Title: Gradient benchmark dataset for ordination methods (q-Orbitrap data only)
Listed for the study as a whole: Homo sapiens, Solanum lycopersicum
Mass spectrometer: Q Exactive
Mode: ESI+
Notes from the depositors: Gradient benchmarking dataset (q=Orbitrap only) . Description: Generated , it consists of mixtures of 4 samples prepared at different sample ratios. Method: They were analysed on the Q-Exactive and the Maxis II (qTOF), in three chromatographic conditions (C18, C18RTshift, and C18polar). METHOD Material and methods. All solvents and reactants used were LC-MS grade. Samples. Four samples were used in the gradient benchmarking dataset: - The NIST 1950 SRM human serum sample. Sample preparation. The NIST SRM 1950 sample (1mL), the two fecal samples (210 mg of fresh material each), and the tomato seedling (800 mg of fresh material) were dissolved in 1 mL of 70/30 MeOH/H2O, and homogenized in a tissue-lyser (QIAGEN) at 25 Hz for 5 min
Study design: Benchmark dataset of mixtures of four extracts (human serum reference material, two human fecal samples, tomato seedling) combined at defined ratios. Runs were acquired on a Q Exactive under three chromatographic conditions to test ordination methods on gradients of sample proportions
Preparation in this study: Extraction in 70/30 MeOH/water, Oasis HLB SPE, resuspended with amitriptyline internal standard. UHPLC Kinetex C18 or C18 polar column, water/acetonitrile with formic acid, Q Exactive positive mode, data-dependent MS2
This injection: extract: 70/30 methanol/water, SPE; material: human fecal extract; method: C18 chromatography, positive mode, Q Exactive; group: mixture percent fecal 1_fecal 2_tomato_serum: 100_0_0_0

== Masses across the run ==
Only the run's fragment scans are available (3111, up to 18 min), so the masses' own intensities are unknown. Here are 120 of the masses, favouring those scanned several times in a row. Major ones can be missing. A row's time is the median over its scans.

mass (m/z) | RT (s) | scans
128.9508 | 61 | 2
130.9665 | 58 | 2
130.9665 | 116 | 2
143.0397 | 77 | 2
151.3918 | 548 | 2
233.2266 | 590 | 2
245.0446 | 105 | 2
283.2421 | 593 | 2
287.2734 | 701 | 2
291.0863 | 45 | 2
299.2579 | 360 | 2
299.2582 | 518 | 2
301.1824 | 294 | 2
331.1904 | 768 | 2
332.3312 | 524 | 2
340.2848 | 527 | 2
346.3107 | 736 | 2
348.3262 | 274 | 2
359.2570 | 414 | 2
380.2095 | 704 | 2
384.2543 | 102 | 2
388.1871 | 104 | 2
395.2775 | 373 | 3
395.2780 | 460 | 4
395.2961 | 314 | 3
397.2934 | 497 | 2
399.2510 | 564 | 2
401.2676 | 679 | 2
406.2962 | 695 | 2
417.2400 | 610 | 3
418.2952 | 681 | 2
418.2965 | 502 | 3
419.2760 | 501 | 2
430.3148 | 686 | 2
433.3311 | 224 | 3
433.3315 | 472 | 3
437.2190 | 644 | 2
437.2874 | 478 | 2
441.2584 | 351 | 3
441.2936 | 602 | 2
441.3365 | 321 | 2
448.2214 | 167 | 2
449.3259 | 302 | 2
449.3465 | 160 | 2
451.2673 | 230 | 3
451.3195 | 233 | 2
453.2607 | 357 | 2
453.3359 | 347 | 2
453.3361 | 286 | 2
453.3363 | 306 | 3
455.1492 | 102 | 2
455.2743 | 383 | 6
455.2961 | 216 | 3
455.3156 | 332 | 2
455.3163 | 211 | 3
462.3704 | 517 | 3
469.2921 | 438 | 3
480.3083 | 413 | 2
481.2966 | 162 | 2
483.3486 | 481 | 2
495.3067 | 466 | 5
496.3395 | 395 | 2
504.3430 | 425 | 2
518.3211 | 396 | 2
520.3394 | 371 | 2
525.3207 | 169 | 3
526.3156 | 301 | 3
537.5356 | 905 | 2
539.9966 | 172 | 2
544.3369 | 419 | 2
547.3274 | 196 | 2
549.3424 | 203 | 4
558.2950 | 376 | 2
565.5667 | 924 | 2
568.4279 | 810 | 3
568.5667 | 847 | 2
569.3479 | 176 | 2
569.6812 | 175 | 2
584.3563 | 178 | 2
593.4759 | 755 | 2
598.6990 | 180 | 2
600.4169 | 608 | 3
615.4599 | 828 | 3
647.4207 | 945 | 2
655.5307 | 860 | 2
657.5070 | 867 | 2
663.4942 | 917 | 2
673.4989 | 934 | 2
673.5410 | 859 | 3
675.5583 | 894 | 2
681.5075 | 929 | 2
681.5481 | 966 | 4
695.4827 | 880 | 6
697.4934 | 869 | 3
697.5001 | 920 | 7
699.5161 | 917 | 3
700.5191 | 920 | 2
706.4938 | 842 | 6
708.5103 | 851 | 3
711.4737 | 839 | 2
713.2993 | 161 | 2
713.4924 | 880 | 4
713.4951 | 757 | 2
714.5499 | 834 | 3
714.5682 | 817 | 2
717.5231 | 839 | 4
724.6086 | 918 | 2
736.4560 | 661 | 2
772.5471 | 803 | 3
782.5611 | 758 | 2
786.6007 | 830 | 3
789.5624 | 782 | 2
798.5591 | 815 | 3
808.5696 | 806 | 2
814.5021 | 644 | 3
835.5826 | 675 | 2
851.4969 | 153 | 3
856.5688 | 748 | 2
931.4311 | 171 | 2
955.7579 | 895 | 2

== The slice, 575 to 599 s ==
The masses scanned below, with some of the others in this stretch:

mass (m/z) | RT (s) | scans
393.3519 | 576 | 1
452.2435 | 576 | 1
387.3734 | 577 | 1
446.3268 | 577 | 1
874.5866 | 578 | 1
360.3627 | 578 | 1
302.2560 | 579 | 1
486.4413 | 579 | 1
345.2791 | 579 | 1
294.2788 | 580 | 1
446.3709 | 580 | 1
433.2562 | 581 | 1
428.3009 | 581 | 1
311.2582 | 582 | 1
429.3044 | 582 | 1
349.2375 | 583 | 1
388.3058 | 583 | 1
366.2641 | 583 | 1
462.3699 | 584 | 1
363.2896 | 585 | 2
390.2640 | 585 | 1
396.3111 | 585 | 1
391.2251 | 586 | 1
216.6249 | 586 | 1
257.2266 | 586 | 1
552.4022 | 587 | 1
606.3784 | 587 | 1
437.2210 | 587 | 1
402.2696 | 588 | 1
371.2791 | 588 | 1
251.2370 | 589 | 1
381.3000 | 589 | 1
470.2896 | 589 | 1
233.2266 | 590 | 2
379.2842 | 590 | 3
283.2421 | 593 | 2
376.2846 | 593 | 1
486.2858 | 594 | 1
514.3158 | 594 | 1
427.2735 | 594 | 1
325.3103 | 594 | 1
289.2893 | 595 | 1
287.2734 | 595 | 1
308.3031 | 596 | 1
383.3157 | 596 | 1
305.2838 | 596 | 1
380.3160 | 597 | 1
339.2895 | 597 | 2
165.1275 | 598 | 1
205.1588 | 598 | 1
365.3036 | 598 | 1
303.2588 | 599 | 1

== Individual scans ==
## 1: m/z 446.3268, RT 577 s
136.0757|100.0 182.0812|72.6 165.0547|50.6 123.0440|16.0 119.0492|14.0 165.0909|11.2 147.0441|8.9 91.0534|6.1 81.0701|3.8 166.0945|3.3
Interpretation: Composition C27H44NO4+; not identified further.
Assigned peaks:
  m/z 182.0812 C9H12NO3+
  m/z 165.0909 C10H13O2+
  m/z 165.0547 C9H9O3+
  m/z 147.0441 C9H7O2+
  m/z 136.0757 C8H10NO+
  m/z 123.0440 C7H7O2+
  m/z 119.0492 C8H7O+
  m/z 91.0534 C7H7+

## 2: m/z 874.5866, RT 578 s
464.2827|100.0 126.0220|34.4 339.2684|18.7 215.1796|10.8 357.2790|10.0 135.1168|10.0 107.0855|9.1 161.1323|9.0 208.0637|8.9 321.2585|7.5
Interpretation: Likely formula C50H83NO9S ([M+H]+, ion C50H84NO9S+).
Assigned peaks:
  m/z 464.2827 C26H42NO4S+
  m/z 357.2790 C24H37O2+
  m/z 339.2684 C24H35O+
  m/z 321.2585 C24H33+
  m/z 215.1796 C16H23+
  m/z 208.0637 C7H14NO4S+
  m/z 161.1323 C12H17+
  m/z 126.0220 C2H8NO3S+
  m/z 107.0855 C8H11+
Possible structures for C50H83NO9S [M+H]+ (probability):
  CC(CCC(=O)OC1CCC2(C)C(CCC3C2CC(O)C2(C)C(C(C)CCC(=O)NCCS(=O)(=O)O)CCC32)C1)C1CCC2C3C(O)CC4CC(O)CCC4(C)C3CCC12C: 22%
  CC(CCC(=O)OC1CCC2(C)C(CCC3C2CC(O)C2(C)C(C(C)CCC(=O)NCCS(=O)(=O)O)CCC32)C1)C1CCC2C3CCC4CC(O)CCC4(C)C3CC(O)C12C (in silico): 12%
  CC(CCC(=O)OC1CCC2(C)C(C1)CC(O)C1C2CCC2(C)C(C(C)CCC(=O)NCCS(=O)(=O)O)CCC12)C1CCC2C3C(O)CC4CC(O)CCC4(C)C3CCC12C: 9%
  CC(CCC(=O)OC1CC2CC(O)CCC2(C)C2CCC3(C)C(C(C)CCC(=O)NCCS(=O)(=O)O)CCC3C12)C1CCC2C3C(O)CC4CC(O)CCC4(C)C3CCC12C: 4%
  something else: 53%

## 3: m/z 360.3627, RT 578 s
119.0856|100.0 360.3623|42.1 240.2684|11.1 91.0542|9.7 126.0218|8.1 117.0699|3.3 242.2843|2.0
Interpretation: Composition C25H46N+; not identified further.
Assigned peaks:
  m/z 360.3623 C25H46N+ precursor
  m/z 240.2684 C16H34N+
  m/z 119.0856 C9H11+
  m/z 91.0542 C7H7+

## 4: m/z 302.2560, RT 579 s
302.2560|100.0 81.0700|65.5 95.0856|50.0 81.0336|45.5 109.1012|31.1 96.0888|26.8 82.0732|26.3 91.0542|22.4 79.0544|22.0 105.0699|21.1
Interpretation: Ion formula probably C21H33O+. What was isolated is the M+1 isotope of that ion.

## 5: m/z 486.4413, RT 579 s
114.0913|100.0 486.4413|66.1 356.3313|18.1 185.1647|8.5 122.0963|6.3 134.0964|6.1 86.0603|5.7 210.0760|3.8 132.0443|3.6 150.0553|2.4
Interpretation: Formula candidates: C31H56N3O+ 0.75. Top candidate: [M+H]+ of C31H55N3O. Under C31H56N3O+: assigned product ions: 356.3313 C25H42N+, 185.1647 C10H21N2O+, 134.0964 C9H12N+, 122.0963 C8H12N+, 114.0913 C6H12NO+, 86.0603 C4H8NO+.

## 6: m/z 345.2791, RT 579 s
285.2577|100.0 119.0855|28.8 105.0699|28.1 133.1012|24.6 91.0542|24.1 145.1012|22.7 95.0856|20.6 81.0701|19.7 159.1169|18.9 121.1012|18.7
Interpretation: Composition C23H37O2+; not identified further.
Assigned peaks:
  m/z 285.2577 C21H33+ (loss of C2H4O2)
  m/z 159.1169 C12H15+
  m/z 145.1012 C11H13+
  m/z 119.0855 C9H11+
  m/z 105.0699 C8H9+
  m/z 95.0856 C7H11+
  m/z 91.0542 C7H7+
  m/z 81.0701 C6H9+

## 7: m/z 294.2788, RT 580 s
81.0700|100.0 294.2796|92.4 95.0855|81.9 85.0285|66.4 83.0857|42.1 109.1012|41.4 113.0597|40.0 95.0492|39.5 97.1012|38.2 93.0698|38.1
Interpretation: Ion formula probably C19H36NO+.
Assigned peaks:
  m/z 294.2796 C19H36NO+ precursor
  m/z 109.1012 C8H13+
  m/z 97.1012 C7H13+
  m/z 95.0855 C7H11+
  m/z 95.0492 C6H7O+
  m/z 93.0698 C7H9+
  m/z 83.0857 C6H11+
  m/z 81.0700 C6H9+

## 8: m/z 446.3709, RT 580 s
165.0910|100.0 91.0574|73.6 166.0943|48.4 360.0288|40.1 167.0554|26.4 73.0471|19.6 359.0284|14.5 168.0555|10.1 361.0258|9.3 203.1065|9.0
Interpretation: By mass alone: 168.0555 C10H6N3+, 165.0910 C10H13O2+.

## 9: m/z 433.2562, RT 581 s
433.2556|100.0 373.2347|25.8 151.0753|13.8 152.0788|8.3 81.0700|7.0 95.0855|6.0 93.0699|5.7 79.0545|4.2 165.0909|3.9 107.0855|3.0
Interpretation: Ion formula probably C23H38NaO6+. Another ion of the same compound would help confirm this.
Assigned peaks:
  m/z 433.2556 C23H38NaO6+ precursor
  m/z 373.2347 C21H34NaO4+ (loss of C2H4O2)
  m/z 165.0909 C10H13O2+
  m/z 151.0753 C9H11O2+
  m/z 107.0855 C8H11+
  m/z 95.0855 C7H11+
  m/z 93.0699 C7H9+
  m/z 81.0700 C6H9+
  m/z 79.0545 C6H7+

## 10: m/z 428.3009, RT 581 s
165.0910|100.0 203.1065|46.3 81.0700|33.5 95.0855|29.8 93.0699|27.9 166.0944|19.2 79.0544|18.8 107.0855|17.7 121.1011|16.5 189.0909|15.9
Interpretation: Ion formula probably C23H42NO6+.
Assigned peaks:
  m/z 203.1065 C13H15O2+
  m/z 189.0909 C12H13O2+
  m/z 165.0910 C10H13O2+
  m/z 107.0855 C8H11+
  m/z 95.0855 C7H11+
  m/z 93.0699 C7H9+
  m/z 81.0700 C6H9+
  m/z 79.0544 C6H7+

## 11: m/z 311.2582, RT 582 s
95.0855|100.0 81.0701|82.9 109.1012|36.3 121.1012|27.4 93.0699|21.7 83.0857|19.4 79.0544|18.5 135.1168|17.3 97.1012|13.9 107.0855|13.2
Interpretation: Composition C19H35O3+; not identified further.
Assigned peaks:
  m/z 109.1012 C8H13+
  m/z 107.0855 C8H11+
  m/z 97.1012 C7H13+
  m/z 95.0855 C7H11+
  m/z 93.0699 C7H9+
  m/z 83.0857 C6H11+
  m/z 81.0701 C6H9+
  m/z 79.0544 C6H7+

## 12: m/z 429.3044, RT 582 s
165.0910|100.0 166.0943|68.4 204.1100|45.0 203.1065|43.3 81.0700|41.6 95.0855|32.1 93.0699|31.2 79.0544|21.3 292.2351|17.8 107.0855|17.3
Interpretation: Ion formula probably C23H42NO6+. What was isolated is the M+1 isotope of that ion.

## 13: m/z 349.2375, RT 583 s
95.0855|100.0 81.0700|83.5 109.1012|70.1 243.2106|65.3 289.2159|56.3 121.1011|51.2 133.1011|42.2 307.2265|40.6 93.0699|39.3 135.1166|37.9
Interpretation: Composition C21H33O4+; not identified further.
Assigned peaks:
  m/z 307.2265 C19H31O3+ (loss of C2H2O)
  m/z 289.2159 C19H29O2+ (loss of C2H4O2)
  m/z 243.2106 C18H27+
  m/z 109.1012 C8H13+
  m/z 95.0855 C7H11+
  m/z 93.0699 C7H9+
  m/z 81.0700 C6H9+

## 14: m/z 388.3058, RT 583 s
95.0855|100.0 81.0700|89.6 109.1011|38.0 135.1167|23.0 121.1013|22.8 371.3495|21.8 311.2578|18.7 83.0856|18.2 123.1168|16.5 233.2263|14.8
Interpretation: [M+NH4]+ of C21H38O5; a weak lead is 1,4r-diacetoxy-2r-hydroxy-n-heptadeca-16-ene, C=CCCCCCCCCCCCC(CC(O)COC(C)=O)OC(C)=O or something close to it. Class: Fatty Acyls.
Assigned peaks:
  m/z 311.2578 C19H35O3+ (loss of C2H7NO2)
  m/z 109.1011 C8H13+
  m/z 95.0855 C7H11+
  m/z 83.0856 C6H11+
  m/z 81.0700 C6H9+
Possible structures for C21H38O5 [M+NH4]+ (probability):
  1,4r-diacetoxy-2r-hydroxy-n-heptadeca-16-ene, C=CCCCCCCCCCCCC(CC(O)COC(C)=O)OC(C)=O: 23%
  1,2r-diacetoxy-4r-hydroxy-n-heptadeca-16-ene, C=CCCCCCCCCCCCC(O)CC(COC(C)=O)OC(C)=O: 10%
  [(2R,4R)-2-acetyloxy-1-hydroxyheptadec-16-en-4-yl] acetate, C=CCCCCCCCCCCCC(CC(CO)OC(C)=O)OC(C)=O: 6%
  something else: 61%

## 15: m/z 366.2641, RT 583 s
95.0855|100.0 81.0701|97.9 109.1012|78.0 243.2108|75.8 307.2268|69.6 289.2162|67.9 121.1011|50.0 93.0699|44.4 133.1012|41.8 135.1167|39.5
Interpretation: Composition C21H36NO4+; not identified further.
Assigned peaks:
  m/z 307.2268 C19H31O3+ (loss of C2H5NO)
  m/z 289.2162 C19H29O2+ (loss of C2H7NO2)
  m/z 243.2108 C18H27+
  m/z 109.1012 C8H13+
  m/z 95.0855 C7H11+
  m/z 93.0699 C7H9+
  m/z 81.0701 C6H9+

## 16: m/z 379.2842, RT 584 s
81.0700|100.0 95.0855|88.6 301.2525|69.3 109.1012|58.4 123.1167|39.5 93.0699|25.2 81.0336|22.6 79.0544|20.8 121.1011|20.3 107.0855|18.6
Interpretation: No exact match. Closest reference: MG 18:3 ([M+H]+ 353.2686), shifted by +26.0157 (+C2H2). (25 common, 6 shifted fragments) Likely C23H38O4, observed as [M+H]+. Treat the relationship as a lead only.
Assigned peaks:
  m/z 109.1012 C8H13+
  m/z 107.0855 C8H11+
  m/z 95.0855 C7H11+
  m/z 93.0699 C7H9+
  m/z 81.0700 C6H9+
  m/z 79.0544 C6H7+

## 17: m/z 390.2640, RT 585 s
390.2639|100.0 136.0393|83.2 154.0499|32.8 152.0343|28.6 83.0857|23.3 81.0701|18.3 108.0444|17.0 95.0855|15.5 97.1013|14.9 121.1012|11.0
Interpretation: Likely formula C23H35NO4 ([M+H]+, ion C23H36NO4+). Class: Benzene and substituted derivatives.
Assigned peaks:
  m/z 390.2639 C23H36NO4+ precursor
  m/z 154.0499 C7H8NO3+
  m/z 152.0343 C7H6NO3+
  m/z 136.0393 C7H6NO2+
  m/z 108.0444 C6H6NO+
  m/z 97.1013 C7H13+
  m/z 95.0855 C7H11+
  m/z 83.0857 C6H11+
  m/z 81.0701 C6H9+

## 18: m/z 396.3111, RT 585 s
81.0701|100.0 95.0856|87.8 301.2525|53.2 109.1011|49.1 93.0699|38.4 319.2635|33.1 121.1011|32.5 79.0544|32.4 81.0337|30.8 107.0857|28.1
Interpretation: Composition C23H42NO4+; not identified further.
Assigned peaks:
  m/z 319.2635 C21H35O2+ (loss of C2H7NO2)
  m/z 301.2525 C21H33O+
  m/z 109.1011 C8H13+
  m/z 107.0857 C8H11+
  m/z 95.0856 C7H11+
  m/z 93.0699 C7H9+
  m/z 81.0701 C6H9+
  m/z 81.0337 C5H5O+
  m/z 79.0544 C6H7+

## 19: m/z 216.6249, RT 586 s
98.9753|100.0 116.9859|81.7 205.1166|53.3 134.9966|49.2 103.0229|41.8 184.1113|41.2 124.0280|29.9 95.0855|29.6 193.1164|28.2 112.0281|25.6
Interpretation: Not annotated.

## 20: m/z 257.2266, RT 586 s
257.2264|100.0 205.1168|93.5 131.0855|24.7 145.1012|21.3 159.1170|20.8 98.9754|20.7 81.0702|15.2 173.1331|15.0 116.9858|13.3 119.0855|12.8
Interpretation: Composition C19H29+; not identified further.

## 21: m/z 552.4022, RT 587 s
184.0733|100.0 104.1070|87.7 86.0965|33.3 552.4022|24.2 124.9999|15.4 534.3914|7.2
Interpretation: LPC 20:0, C28H58NO7P, [M+H]+; lysophosphatidylcholine by its class-specific fragments.
Assigned peaks:
  m/z 552.4022 C28H59NO7P+ precursor
  m/z 534.3914 C28H57NO6P+ (loss of H2O)
  m/z 184.0733 C5H15NO4P+
  m/z 124.9999 C2H6O4P+
  m/z 104.1070 C5H14NO+
  m/z 86.0965 C5H12N+

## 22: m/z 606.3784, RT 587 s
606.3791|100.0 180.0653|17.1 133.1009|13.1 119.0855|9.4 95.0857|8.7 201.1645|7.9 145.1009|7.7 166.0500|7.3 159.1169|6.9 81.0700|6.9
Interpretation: Formula candidates: C37H52NO6+ 0.82; C30H57NO9P+ 0.17. Under C37H52NO6+: peaks explained: 201.1645 C15H21+, 180.0653 C9H10NO3+, 166.0500 C8H8NO3+, 159.1169 C12H15+, 145.1009 C11H13+, 119.0855 C9H11+, 95.0857 C7H11+, 81.0700 C6H9+.

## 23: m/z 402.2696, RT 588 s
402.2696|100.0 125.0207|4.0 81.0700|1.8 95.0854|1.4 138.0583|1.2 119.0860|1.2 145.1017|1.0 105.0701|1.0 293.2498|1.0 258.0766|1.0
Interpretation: By mass alone: 119.0860 C9H11+, 105.0701 C8H9+, 95.0854 C7H11+, 81.0700 C6H9+.

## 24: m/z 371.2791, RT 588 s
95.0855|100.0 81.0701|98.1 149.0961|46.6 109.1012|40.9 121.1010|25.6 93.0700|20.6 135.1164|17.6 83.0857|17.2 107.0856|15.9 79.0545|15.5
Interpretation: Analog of Avocadene 2-acetate (C=CCCCCCCCCCCCC(O)CC(CO)OC(C)=O); mass difference +42.0106, +C2H2O. (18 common, 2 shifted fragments) Formula C21H38O5, [M+H]+. The formula is firmer than the structure.
Assigned peaks:
  m/z 149.0961 C10H13O+
  m/z 109.1012 C8H13+
  m/z 107.0856 C8H11+
  m/z 95.0855 C7H11+
  m/z 93.0700 C7H9+
  m/z 83.0857 C6H11+
  m/z 81.0701 C6H9+
  m/z 79.0545 C6H7+

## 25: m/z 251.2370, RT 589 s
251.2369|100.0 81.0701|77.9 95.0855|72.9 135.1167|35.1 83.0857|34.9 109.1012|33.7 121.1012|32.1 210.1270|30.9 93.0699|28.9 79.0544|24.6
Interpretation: Composition C17H31O+; not identified further.
Assigned peaks:
  m/z 251.2369 C17H31O+ precursor
  m/z 109.1012 C8H13+
  m/z 95.0855 C7H11+
  m/z 93.0699 C7H9+
  m/z 83.0857 C6H11+
  m/z 81.0701 C6H9+
  m/z 79.0544 C6H7+

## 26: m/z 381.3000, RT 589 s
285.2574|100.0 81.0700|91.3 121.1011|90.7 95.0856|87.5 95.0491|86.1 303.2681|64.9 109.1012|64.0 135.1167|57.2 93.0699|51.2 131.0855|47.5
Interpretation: Ion formula probably C23H41O4+.
Assigned peaks:
  m/z 303.2681 C21H35O+ (loss of C2H6O3)
  m/z 285.2574 C21H33+
  m/z 131.0855 C10H11+
  m/z 109.1012 C8H13+
  m/z 95.0856 C7H11+
  m/z 95.0491 C6H7O+
  m/z 93.0699 C7H9+
  m/z 81.0700 C6H9+
Possible structures for C23H40O4 [M+H]+ (probability):
  Persin, CCCCCC=CCC=CCCCCCCCC(=O)CC(O)COC(C)=O: 16%
  something else: 84%

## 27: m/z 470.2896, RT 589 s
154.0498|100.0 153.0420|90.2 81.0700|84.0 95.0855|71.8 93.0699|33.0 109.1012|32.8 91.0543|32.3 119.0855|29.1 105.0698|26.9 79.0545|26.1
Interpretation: Ion formula probably C28H40NO5+.
Assigned peaks:
  m/z 154.0498 C7H8NO3+
  m/z 153.0420 C7H7NO3+•
  m/z 119.0855 C9H11+
  m/z 109.1012 C8H13+
  m/z 105.0698 C8H9+
  m/z 95.0855 C7H11+
  m/z 93.0699 C7H9+
  m/z 91.0543 C7H7+
  m/z 81.0700 C6H9+
  m/z 79.0545 C6H7+

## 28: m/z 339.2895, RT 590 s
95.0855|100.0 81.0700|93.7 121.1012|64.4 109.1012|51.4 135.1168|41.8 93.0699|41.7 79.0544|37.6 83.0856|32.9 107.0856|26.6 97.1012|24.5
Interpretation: Composition C21H39O3+; not identified further.
Assigned peaks:
  m/z 109.1012 C8H13+
  m/z 107.0856 C8H11+
  m/z 97.1012 C7H13+
  m/z 95.0855 C7H11+
  m/z 93.0699 C7H9+
  m/z 83.0856 C6H11+
  m/z 81.0700 C6H9+
  m/z 79.0544 C6H7+

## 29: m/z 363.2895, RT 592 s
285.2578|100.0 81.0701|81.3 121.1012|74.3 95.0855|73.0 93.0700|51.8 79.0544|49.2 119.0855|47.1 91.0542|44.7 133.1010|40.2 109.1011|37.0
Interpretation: Composition C23H39O3+; not identified further.
Assigned peaks:
  m/z 285.2578 C21H33+ (loss of C2H6O3)
  m/z 119.0855 C9H11+
  m/z 109.1011 C8H13+
  m/z 95.0855 C7H11+
  m/z 93.0700 C7H9+
  m/z 91.0542 C7H7+
  m/z 81.0701 C6H9+
  m/z 79.0544 C6H7+

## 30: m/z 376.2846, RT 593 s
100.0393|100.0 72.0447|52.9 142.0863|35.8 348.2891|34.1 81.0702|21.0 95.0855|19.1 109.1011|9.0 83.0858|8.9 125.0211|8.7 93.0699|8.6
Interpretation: Formula candidates: C23H38NO3+ 0.90. Under C23H38NO3+: fragments: 348.2891 C22H38NO2+, 142.0863 C7H12NO2+, 109.1011 C8H13+, 100.0393 C4H6NO2+, 95.0855 C7H11+, 93.0699 C7H9+, 83.0858 C6H11+, 81.0702 C6H9+, 72.0447 C3H6NO+. Mass differences fit CO to 348.2891.

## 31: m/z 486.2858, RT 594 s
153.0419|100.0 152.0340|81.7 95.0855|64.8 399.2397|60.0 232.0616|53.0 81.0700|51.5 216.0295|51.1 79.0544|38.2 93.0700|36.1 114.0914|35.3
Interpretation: Formula candidates: C28H40NO6+ 0.74. Under C28H40NO6+: assigned ions: 216.0295 C11H6NO4+, 152.0340 C7H6NO3+, 114.0914 C6H12NO+, 95.0855 C7H11+, 93.0700 C7H9+, 81.0700 C6H9+, 79.0544 C6H7+.

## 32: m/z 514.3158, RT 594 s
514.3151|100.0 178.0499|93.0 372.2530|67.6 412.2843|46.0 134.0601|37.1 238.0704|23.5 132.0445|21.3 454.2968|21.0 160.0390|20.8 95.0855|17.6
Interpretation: Composition C30H44NO6+; not identified further.
Assigned peaks:
  m/z 514.3151 C30H44NO6+ precursor
  m/z 412.2843 C26H38NO3+
  m/z 372.2530 C23H34NO3+
  m/z 238.0704 C11H12NO5+
  m/z 178.0499 C9H8NO3+
  m/z 160.0390 C9H6NO2+
  m/z 134.0601 C8H8NO+
  m/z 132.0445 C8H6NO+
  m/z 95.0855 C7H11+

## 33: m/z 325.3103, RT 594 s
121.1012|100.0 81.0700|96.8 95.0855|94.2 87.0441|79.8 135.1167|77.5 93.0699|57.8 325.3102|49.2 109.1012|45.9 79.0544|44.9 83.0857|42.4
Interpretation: A weak lead: FA 21:1, C21H40O2, [M+H]+.
Assigned peaks:
  m/z 325.3102 C21H41O2+ precursor
  m/z 109.1012 C8H13+
  m/z 95.0855 C7H11+
  m/z 93.0699 C7H9+
  m/z 87.0441 C4H7O2+
  m/z 83.0857 C6H11+
  m/z 81.0700 C6H9+
  m/z 79.0544 C6H7+

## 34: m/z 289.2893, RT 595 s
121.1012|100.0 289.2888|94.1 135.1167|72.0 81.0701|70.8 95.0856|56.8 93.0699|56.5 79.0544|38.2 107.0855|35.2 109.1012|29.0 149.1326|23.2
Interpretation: Elutes with scan 33, and together they fit one molecule, C21H40O2, as [M+H]+ there and [M+H-2H2O]+ here. The ion is then C21H37+.
Assigned peaks:
  m/z 289.2888 C21H37+ precursor
  m/z 149.1326 C11H17+
  m/z 109.1012 C8H13+
  m/z 107.0855 C8H11+
  m/z 95.0856 C7H11+
  m/z 93.0699 C7H9+
  m/z 81.0701 C6H9+
  m/z 79.0544 C6H7+

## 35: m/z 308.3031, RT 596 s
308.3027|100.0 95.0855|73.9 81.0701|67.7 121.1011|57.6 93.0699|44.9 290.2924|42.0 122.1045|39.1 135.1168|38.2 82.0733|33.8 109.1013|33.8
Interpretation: Ion formula probably C21H39O+. What was isolated is the M+1 isotope of that ion.

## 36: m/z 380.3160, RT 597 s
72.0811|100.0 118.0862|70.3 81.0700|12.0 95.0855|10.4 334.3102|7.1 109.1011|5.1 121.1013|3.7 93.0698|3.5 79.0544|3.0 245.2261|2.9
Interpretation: Likely formula C23H41NO3 ([M+H]+, ion C23H42NO3+).
Assigned peaks:
  m/z 334.3102 C22H40NO+ (loss of CH2O2)
  m/z 118.0862 C5H12NO2+
  m/z 109.1011 C8H13+
  m/z 95.0855 C7H11+
  m/z 81.0700 C6H9+
  m/z 72.0811 C4H10N+

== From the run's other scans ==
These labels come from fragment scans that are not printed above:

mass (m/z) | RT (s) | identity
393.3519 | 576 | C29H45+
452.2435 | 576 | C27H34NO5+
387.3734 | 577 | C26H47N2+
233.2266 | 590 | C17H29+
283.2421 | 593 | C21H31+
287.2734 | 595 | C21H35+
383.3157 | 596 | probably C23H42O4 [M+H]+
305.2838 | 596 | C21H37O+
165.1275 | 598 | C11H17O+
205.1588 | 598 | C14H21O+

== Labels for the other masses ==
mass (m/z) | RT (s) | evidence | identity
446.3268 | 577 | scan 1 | C27H44NO4+
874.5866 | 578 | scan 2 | probably C50H83NO9S [M+H]+
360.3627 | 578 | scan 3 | C25H46N+
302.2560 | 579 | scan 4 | perhaps an isotope peak of C21H33O+
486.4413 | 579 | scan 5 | not assigned
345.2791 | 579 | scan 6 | C23H37O2+
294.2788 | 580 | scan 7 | tentatively C19H36NO+
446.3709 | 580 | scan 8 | not assigned
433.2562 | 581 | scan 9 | tentatively C23H38NaO6+
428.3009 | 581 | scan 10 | tentatively C23H42NO6+
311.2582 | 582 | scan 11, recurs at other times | C19H35O3+ (perhaps background, or a peak's tail)
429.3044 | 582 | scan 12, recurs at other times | perhaps an isotope peak of C23H42NO6+ (perhaps background, or a peak's tail)
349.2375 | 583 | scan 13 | C21H33O4+
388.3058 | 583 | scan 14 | tentatively 1,4r-diacetoxy-2r-hydroxy-n-heptadeca-16-ene or an isomer, C21H38O5 [M+NH4]+
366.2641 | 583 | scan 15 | C21H36NO4+
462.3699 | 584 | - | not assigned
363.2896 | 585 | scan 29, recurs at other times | C23H39O3+ (perhaps background, or a peak's tail)
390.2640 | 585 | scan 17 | probably C23H35NO4 [M+H]+
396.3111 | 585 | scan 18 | C23H42NO4+
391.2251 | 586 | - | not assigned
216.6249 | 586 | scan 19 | not assigned
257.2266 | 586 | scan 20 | probably C19H29+
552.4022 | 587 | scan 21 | LPC 20:0, C28H58NO7P [M+H]+
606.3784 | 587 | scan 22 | not assigned
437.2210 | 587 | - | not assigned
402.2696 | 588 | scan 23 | not assigned
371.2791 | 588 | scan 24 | probably C21H38O5 [M+H]+
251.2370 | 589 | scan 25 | C17H31O+
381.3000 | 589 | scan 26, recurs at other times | tentatively C23H41O4+ (perhaps background, or a peak's tail)
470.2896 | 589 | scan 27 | tentatively C28H40NO5+
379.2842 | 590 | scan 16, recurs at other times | probably C23H38O4 [M+H]+ (perhaps background, or a peak's tail)
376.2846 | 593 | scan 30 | not assigned
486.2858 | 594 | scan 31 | not assigned
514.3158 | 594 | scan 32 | C30H44NO6+
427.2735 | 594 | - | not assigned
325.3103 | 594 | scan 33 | tentatively FA 21:1, C21H40O2 [M+H]+
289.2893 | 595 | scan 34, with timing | probably [M+H-2H2O]+ of the molecule that gives 325.3103 (tentatively FA 21:1)
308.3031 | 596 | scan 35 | perhaps an isotope peak of C21H39O+
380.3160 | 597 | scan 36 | probably C23H41NO3 [M+H]+
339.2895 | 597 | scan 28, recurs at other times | C21H39O3+ (perhaps background, or a peak's tail)
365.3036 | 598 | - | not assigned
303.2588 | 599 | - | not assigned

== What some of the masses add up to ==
- At 594 s, 2 masses probably come from one molecule, tentatively FA 21:1 (C21H40O2): 325.3103 [M+H]+ and 289.2893 [M+H-2H2O]+.